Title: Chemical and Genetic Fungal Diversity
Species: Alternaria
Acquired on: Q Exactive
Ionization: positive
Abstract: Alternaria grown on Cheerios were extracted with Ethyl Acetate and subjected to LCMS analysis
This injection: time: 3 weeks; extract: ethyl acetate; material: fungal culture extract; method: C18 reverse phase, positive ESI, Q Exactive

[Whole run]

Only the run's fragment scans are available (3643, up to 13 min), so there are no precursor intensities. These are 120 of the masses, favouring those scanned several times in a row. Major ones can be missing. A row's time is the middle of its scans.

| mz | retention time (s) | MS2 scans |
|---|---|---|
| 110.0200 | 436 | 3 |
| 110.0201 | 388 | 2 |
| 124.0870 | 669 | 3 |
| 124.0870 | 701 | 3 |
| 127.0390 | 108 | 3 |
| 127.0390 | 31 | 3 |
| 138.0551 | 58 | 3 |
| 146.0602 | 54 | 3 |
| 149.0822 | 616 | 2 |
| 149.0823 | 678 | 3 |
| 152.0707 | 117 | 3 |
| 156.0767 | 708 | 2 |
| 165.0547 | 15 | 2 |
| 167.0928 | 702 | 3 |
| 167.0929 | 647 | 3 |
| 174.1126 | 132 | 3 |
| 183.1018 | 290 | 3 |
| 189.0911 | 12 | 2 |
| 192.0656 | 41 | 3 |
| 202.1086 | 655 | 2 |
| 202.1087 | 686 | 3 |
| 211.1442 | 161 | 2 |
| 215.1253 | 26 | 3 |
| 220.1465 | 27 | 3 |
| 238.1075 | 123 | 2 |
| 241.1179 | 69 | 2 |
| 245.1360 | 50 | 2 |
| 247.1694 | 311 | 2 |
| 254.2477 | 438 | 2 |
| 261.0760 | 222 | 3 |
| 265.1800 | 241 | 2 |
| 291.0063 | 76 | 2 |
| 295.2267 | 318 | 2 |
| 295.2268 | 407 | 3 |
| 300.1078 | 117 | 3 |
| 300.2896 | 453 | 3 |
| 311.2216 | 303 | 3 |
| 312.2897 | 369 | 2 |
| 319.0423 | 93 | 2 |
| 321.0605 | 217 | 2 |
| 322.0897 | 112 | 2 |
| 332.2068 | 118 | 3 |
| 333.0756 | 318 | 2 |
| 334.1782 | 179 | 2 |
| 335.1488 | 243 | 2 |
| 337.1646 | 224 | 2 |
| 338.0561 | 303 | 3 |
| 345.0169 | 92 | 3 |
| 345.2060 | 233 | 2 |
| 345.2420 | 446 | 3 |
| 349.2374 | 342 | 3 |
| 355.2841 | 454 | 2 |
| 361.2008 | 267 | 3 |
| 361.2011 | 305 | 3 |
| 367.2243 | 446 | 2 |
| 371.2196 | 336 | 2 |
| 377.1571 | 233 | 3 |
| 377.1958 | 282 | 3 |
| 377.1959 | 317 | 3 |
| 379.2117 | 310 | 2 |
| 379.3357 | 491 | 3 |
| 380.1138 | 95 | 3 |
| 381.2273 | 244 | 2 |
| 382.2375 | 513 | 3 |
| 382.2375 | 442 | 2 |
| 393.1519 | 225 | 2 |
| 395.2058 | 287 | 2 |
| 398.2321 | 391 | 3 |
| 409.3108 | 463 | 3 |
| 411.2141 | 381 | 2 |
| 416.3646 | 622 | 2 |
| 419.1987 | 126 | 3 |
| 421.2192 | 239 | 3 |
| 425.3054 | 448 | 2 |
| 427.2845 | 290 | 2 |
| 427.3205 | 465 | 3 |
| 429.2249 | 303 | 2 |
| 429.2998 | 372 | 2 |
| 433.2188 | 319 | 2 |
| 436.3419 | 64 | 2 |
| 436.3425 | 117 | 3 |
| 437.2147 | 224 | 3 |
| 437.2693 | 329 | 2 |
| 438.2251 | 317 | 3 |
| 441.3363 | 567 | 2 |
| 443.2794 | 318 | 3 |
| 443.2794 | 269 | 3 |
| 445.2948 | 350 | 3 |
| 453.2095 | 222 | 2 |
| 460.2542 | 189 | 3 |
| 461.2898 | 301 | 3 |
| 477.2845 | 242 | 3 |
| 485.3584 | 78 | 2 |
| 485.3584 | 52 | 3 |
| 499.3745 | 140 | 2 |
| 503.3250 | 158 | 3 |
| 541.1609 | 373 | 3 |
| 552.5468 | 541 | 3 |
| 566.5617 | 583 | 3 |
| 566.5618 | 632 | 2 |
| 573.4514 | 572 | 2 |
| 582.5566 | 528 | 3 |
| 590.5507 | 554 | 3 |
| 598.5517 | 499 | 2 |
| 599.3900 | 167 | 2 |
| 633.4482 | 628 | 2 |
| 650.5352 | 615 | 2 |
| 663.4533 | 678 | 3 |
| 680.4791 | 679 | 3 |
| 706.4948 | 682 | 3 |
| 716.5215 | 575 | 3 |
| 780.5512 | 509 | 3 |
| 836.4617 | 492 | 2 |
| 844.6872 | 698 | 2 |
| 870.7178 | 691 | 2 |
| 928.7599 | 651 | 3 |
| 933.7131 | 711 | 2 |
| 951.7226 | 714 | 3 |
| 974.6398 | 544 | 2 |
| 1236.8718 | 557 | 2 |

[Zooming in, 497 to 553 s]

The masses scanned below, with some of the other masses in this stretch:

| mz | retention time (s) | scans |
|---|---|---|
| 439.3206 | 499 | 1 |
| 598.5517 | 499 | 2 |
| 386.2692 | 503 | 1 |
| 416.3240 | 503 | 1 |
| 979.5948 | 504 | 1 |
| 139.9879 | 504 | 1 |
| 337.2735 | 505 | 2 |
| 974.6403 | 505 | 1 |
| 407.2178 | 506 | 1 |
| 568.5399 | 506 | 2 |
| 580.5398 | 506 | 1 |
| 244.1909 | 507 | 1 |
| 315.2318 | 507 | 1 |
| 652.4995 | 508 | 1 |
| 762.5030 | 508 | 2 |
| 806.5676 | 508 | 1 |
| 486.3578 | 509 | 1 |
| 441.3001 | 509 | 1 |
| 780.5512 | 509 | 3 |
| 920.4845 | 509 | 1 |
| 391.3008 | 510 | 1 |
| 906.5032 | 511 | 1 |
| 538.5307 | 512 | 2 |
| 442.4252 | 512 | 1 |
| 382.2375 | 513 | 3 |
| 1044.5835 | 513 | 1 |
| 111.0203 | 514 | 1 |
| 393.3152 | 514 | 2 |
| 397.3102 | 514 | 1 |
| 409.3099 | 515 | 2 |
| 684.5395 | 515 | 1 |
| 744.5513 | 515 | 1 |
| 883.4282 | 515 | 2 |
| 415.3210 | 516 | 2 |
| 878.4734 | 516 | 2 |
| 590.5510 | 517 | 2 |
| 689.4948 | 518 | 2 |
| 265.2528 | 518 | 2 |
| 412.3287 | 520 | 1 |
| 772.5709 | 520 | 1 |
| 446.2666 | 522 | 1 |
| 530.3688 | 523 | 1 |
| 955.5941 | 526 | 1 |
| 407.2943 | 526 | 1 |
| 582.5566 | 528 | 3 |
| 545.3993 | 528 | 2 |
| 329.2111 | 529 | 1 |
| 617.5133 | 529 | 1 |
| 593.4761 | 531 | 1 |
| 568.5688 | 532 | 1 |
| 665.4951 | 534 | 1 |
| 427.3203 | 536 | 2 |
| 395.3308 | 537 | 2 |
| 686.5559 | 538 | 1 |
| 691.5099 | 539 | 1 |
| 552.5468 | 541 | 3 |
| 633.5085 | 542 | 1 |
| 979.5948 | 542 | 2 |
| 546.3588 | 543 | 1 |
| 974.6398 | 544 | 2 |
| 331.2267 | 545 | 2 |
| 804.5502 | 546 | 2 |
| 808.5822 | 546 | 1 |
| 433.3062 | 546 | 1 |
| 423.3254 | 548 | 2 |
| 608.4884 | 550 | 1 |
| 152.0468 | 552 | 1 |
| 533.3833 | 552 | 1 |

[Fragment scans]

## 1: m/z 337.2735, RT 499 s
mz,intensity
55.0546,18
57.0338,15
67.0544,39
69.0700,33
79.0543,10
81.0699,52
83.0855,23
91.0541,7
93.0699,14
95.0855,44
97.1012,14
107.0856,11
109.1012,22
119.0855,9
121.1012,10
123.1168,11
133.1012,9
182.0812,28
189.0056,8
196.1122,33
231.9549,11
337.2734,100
A weak lead: MG 18:2, C21H38O4, [M+H-H2O]+.

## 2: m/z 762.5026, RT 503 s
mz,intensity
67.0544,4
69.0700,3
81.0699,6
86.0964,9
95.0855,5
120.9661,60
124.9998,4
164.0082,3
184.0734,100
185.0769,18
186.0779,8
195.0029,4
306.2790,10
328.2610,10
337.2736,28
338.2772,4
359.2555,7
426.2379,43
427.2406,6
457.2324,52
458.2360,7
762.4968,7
Ion formula probably C41H74NNaO8P+. A better scan would help confirm this.

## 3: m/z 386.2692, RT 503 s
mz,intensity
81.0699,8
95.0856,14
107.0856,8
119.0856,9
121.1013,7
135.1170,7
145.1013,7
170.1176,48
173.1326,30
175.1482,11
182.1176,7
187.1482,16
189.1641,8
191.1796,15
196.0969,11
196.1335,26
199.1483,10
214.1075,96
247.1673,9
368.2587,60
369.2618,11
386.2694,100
Mass differences fit H2O to 368.2587. Likely formula C24H35NO3 ([M+H]+, ion C24H36NO3+).

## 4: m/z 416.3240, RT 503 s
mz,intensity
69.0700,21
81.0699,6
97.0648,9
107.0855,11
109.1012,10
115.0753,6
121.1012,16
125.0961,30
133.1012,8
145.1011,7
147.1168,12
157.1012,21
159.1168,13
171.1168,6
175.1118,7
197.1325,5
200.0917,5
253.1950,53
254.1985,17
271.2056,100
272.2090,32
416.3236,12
[M+H]+ of C27H42O3; a weak lead is diosgenin, CC1CCC2(OC1)OC1CC3C4CC=C5CC(O)CCC5(C)C4CCC3(C)C1C2C or something close to it. The selected precursor is its M+1 isotope peak.

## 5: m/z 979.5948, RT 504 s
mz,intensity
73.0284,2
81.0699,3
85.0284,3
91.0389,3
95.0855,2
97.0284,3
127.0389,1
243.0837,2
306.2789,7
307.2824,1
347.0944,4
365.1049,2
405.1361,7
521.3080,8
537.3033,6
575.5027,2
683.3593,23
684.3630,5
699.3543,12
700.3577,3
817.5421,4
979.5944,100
Mass differences fit C6H10O5 to 817.5421. Small ions: 97.0284 C5H5O2+, 95.0855 C7H11+, 91.0389 C3H7O3+, 85.0284 C4H5O2+, 81.0699 C6H9+.

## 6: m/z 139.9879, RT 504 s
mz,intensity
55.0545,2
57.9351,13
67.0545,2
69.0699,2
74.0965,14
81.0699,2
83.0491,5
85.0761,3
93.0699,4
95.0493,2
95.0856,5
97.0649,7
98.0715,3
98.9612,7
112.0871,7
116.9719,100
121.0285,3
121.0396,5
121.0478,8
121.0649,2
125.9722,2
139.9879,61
No annotation.

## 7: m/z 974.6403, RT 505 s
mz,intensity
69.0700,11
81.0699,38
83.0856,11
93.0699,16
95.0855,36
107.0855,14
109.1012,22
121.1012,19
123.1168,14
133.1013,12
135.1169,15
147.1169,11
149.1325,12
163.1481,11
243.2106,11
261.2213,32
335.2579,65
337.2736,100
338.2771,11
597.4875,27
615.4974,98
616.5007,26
Small ions: 135.1169 C10H15+, 109.1012 C8H13+, 95.0855 C7H11+, 93.0699 C7H9+, 81.0699 C6H9+.

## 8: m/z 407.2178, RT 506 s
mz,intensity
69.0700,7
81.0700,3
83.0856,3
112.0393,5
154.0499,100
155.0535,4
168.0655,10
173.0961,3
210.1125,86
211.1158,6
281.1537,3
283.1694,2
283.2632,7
Small ions: 168.0655 C8H10NO3+, 154.0499 C7H8NO3+, 69.0700 C5H9+. Tentative formulas, best first: C21H31N2O6+ 0.48.

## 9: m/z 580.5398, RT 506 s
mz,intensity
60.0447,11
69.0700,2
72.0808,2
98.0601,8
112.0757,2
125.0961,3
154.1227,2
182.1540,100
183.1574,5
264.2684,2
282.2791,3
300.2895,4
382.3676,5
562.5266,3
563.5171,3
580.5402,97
Tentative formulas, best first: C35H70N3O3+ 0.72. If right, neutral C35H69N3O3, [M+H]+. If C35H70N3O3+: assigned ions: 182.1540 C11H20NO+, 60.0447 C2H6NO+.

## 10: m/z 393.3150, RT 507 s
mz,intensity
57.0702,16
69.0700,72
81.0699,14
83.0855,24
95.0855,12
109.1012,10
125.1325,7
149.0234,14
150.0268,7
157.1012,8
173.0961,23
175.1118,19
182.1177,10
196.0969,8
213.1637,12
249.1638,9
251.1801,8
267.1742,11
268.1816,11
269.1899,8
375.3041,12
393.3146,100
Mass differences fit H2O to 375.3041. Ion formula C28H41O+; adduct and structure open. A better scan would help confirm this.

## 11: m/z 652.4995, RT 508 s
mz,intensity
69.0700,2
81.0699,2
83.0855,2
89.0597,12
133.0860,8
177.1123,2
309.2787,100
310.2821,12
[M+NH4]+ of C34H66O10; a weak lead is CCCCCCCCC=CCCCCCCCC(=O)OCCOCCOCCOCCOCCOCCOCCOCCO or something close to it.

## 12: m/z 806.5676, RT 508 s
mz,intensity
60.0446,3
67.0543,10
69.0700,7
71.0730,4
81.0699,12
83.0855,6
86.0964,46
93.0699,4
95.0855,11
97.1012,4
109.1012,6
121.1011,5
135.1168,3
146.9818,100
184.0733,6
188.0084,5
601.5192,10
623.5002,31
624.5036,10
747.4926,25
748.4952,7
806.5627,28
Mass differences fit C3H9N to 747.4926. Likely formula C44H82NO8P ([M+Na]+, ion C44H82NNaO8P+).

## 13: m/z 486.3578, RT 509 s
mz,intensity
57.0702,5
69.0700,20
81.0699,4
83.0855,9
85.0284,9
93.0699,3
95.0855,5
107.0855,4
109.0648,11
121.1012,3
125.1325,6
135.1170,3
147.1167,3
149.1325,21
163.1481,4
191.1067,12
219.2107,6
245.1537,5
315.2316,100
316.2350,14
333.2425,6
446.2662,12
Ion formula probably C30H48NO4+. This ion alone may not settle the call.

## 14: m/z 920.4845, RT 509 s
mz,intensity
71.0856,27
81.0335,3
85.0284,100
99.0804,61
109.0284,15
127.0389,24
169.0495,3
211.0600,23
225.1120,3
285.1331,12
Likely formula C44H70O19 ([M+NH4]+, ion C44H74NO19+).

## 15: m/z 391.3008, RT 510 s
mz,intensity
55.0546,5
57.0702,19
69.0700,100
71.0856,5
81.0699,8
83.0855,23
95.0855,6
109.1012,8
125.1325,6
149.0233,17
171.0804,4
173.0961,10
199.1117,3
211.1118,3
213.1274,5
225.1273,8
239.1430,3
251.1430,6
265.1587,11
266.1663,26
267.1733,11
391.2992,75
Small ions: 109.1012 C8H13+, 83.0855 C6H11+, 81.0699 C6H9+, 69.0700 C5H9+, 57.0702 C4H9+. Tentative formulas, best first: C28H39O+ 0.30.

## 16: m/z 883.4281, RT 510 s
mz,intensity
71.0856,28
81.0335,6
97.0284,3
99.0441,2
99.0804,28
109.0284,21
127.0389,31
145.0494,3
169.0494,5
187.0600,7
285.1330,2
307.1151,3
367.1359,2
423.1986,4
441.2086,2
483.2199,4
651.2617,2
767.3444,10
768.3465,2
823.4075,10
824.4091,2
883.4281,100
Mass differences fit C2H4O2 to 823.4075. Likely formula C42H68O18 ([M+Na]+, ion C42H68NaO18+).

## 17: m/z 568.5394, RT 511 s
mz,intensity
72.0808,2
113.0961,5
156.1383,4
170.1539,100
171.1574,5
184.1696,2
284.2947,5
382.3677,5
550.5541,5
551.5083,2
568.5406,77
Small ions: 170.1539 C10H20NO+. Tentative formulas, best first: C34H70N3O3+ 0.20.

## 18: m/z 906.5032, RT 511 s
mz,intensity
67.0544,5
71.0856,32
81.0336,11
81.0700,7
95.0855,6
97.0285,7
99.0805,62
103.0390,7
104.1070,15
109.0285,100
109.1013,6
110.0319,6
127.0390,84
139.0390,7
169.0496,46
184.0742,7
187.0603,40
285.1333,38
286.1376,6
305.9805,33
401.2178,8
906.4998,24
Assigned product ions: 127.0390 C6H7O3+, 109.0285 C6H5O2+. Ion formula probably C44H76NO18+.

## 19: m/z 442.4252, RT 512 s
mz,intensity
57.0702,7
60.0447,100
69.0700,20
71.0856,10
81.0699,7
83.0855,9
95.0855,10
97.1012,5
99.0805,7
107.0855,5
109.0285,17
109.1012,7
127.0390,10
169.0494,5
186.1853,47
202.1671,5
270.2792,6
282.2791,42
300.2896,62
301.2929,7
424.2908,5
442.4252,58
A weak lead: Cer 27:0;O2, C27H55NO3, [M+H]+.

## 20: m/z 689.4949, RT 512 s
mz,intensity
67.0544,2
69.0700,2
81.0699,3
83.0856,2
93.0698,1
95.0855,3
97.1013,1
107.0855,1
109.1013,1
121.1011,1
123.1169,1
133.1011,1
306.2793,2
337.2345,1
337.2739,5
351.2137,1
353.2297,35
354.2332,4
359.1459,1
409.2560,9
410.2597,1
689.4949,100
Ion formula probably C39H70NaO8+. This ion alone may not settle the call.

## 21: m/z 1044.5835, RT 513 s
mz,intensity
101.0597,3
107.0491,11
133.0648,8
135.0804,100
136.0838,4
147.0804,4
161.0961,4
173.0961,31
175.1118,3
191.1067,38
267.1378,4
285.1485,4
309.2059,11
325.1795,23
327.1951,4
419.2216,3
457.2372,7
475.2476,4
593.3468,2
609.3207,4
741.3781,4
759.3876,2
Assigned product ions: 325.1795 C21H25O3+, 309.2059 C18H29O4+, 191.1067 C12H15O2+, 173.0961 C12H13O+, 135.0804 C9H11O+, 107.0491 C7H7O+. Likely formula C63H78O12 ([M+NH4]+, ion C63H82NO12+).

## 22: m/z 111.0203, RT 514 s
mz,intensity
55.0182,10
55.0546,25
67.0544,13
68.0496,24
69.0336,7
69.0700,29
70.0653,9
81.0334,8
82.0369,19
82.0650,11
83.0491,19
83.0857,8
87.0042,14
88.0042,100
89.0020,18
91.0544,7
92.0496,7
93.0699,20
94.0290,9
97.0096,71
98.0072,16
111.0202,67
Small ions: 55.0182 C3H3O+.

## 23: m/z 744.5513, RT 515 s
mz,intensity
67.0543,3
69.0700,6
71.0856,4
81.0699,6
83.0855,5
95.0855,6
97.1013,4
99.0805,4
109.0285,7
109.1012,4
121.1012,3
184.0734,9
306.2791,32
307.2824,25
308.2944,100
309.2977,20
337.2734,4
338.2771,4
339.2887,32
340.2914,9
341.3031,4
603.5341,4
Assigned ions: 339.2887 C21H39O3+, 308.2944 C20H38NO+, 306.2791 C20H36NO+, 184.0734 C5H15NO4P+, 109.0285 C6H5O2+, 81.0699 C6H9+. Likely formula C41H78NO8P ([M+H]+, ion C41H79NO8P+).

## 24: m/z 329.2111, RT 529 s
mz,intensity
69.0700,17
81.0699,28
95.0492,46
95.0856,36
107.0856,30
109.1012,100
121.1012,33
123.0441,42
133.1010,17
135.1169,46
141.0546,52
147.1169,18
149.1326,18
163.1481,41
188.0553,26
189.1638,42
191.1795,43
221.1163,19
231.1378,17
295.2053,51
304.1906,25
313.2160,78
Ion formula probably C21H29O3+.

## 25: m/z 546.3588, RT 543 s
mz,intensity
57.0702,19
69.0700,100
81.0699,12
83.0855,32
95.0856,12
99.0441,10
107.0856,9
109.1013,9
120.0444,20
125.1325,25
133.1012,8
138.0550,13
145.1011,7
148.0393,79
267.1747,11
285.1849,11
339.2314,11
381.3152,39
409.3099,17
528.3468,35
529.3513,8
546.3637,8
Tentative formulas, best first: C35H48NO4+ 0.80. If C35H48NO4+: assigned product ions: 148.0393 C8H6NO2+, 69.0700 C5H9+.

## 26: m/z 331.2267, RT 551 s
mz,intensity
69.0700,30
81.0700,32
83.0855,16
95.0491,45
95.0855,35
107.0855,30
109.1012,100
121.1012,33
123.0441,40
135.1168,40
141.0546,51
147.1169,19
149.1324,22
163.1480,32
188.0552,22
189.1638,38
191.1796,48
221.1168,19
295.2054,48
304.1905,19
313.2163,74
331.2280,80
Mass differences fit H2O to 313.2163, 2 H2O to 295.2054. Likely formula C21H30O3 ([M+H]+, ion C21H31O3+). Likely class: Prenol lipids.

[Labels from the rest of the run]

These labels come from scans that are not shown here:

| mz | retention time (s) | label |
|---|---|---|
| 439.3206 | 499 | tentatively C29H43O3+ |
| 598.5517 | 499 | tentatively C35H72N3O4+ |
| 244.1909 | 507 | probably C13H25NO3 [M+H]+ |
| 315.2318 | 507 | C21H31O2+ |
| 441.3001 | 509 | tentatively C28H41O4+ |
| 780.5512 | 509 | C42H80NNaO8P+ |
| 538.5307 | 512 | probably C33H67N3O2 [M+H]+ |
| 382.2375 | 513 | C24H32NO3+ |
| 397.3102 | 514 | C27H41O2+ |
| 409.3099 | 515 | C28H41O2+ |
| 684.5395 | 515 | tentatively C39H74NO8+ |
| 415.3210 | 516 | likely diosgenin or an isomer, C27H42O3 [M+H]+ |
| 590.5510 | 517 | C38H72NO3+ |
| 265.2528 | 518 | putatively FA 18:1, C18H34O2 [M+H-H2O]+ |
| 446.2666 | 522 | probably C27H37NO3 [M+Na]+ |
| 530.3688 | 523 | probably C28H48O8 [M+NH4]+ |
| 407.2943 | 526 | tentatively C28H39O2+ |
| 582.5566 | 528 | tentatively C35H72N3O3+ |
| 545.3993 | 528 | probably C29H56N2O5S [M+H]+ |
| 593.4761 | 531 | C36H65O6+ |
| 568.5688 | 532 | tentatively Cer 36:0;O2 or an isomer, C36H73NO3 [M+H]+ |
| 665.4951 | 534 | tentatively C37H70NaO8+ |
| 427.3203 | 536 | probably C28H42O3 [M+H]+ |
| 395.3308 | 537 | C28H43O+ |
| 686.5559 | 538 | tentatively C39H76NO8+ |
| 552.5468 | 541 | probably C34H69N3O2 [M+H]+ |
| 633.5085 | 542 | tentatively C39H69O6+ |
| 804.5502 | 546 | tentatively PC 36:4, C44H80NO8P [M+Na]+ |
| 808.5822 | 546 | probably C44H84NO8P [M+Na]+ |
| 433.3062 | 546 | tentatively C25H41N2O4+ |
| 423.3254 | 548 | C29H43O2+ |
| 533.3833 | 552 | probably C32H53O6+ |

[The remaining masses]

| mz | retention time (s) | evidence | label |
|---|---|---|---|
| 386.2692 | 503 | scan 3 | probably C24H35NO3 [M+H]+ |
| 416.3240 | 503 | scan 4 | perhaps an isotope peak of C27H43O3+ |
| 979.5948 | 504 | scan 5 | unknown |
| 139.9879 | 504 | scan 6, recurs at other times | unknown (perhaps background, or a peak's tail) |
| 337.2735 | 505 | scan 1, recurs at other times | tentatively MG 18:2, C21H38O4 [M+H-H2O]+ (perhaps background, or a peak's tail) |
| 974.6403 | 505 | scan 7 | unknown |
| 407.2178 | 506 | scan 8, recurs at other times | unknown (perhaps background, or a peak's tail) |
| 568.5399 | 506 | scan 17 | unknown |
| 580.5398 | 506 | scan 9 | unknown |
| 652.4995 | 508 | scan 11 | tentatively CCCCCCCCC=CCCCCCCCC(=O)OCCOCCOCCOCCOCCOCCOCCOCCO or an isomer, C34H66O10 [M+NH4]+, usually a lab contaminant |
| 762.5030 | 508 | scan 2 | tentatively C41H74NNaO8P+ |
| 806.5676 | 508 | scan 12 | probably C44H82NO8P [M+Na]+ |
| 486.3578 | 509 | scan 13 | tentatively C30H48NO4+ |
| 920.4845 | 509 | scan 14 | probably C44H70O19 [M+NH4]+ |
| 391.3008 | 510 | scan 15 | unknown |
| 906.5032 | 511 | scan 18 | tentatively C44H76NO18+ |
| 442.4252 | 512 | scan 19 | tentatively Cer 27:0;O2, C27H55NO3 [M+H]+ |
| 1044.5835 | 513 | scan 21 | probably C63H78O12 [M+NH4]+ |
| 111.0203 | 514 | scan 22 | unknown |
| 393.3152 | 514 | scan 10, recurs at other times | probably C28H41O+ (perhaps background, or a peak's tail) |
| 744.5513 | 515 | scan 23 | probably C41H78NO8P [M+H]+ |
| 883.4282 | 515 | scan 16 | probably C42H68O18 [M+Na]+ |
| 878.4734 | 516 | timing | probably [M+NH4]+ of the molecule that gives 883.4282 (C42H68O18) |
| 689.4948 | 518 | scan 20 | tentatively C39H70NaO8+ |
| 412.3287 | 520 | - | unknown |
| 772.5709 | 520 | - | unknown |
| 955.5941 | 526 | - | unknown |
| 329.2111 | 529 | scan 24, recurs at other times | tentatively C21H29O3+ (perhaps background, or a peak's tail) |
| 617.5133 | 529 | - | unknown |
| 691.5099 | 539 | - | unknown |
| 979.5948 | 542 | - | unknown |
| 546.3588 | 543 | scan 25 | unknown |
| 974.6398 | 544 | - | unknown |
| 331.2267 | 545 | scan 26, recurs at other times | probably C21H30O3 [M+H]+ (perhaps background, or a peak's tail) |
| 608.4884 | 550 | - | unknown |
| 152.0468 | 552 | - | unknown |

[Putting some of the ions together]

- At 515 s, 2 masses probably come from one molecule, C42H68O18: 883.4282 [M+Na]+ and 878.4734 [M+NH4]+.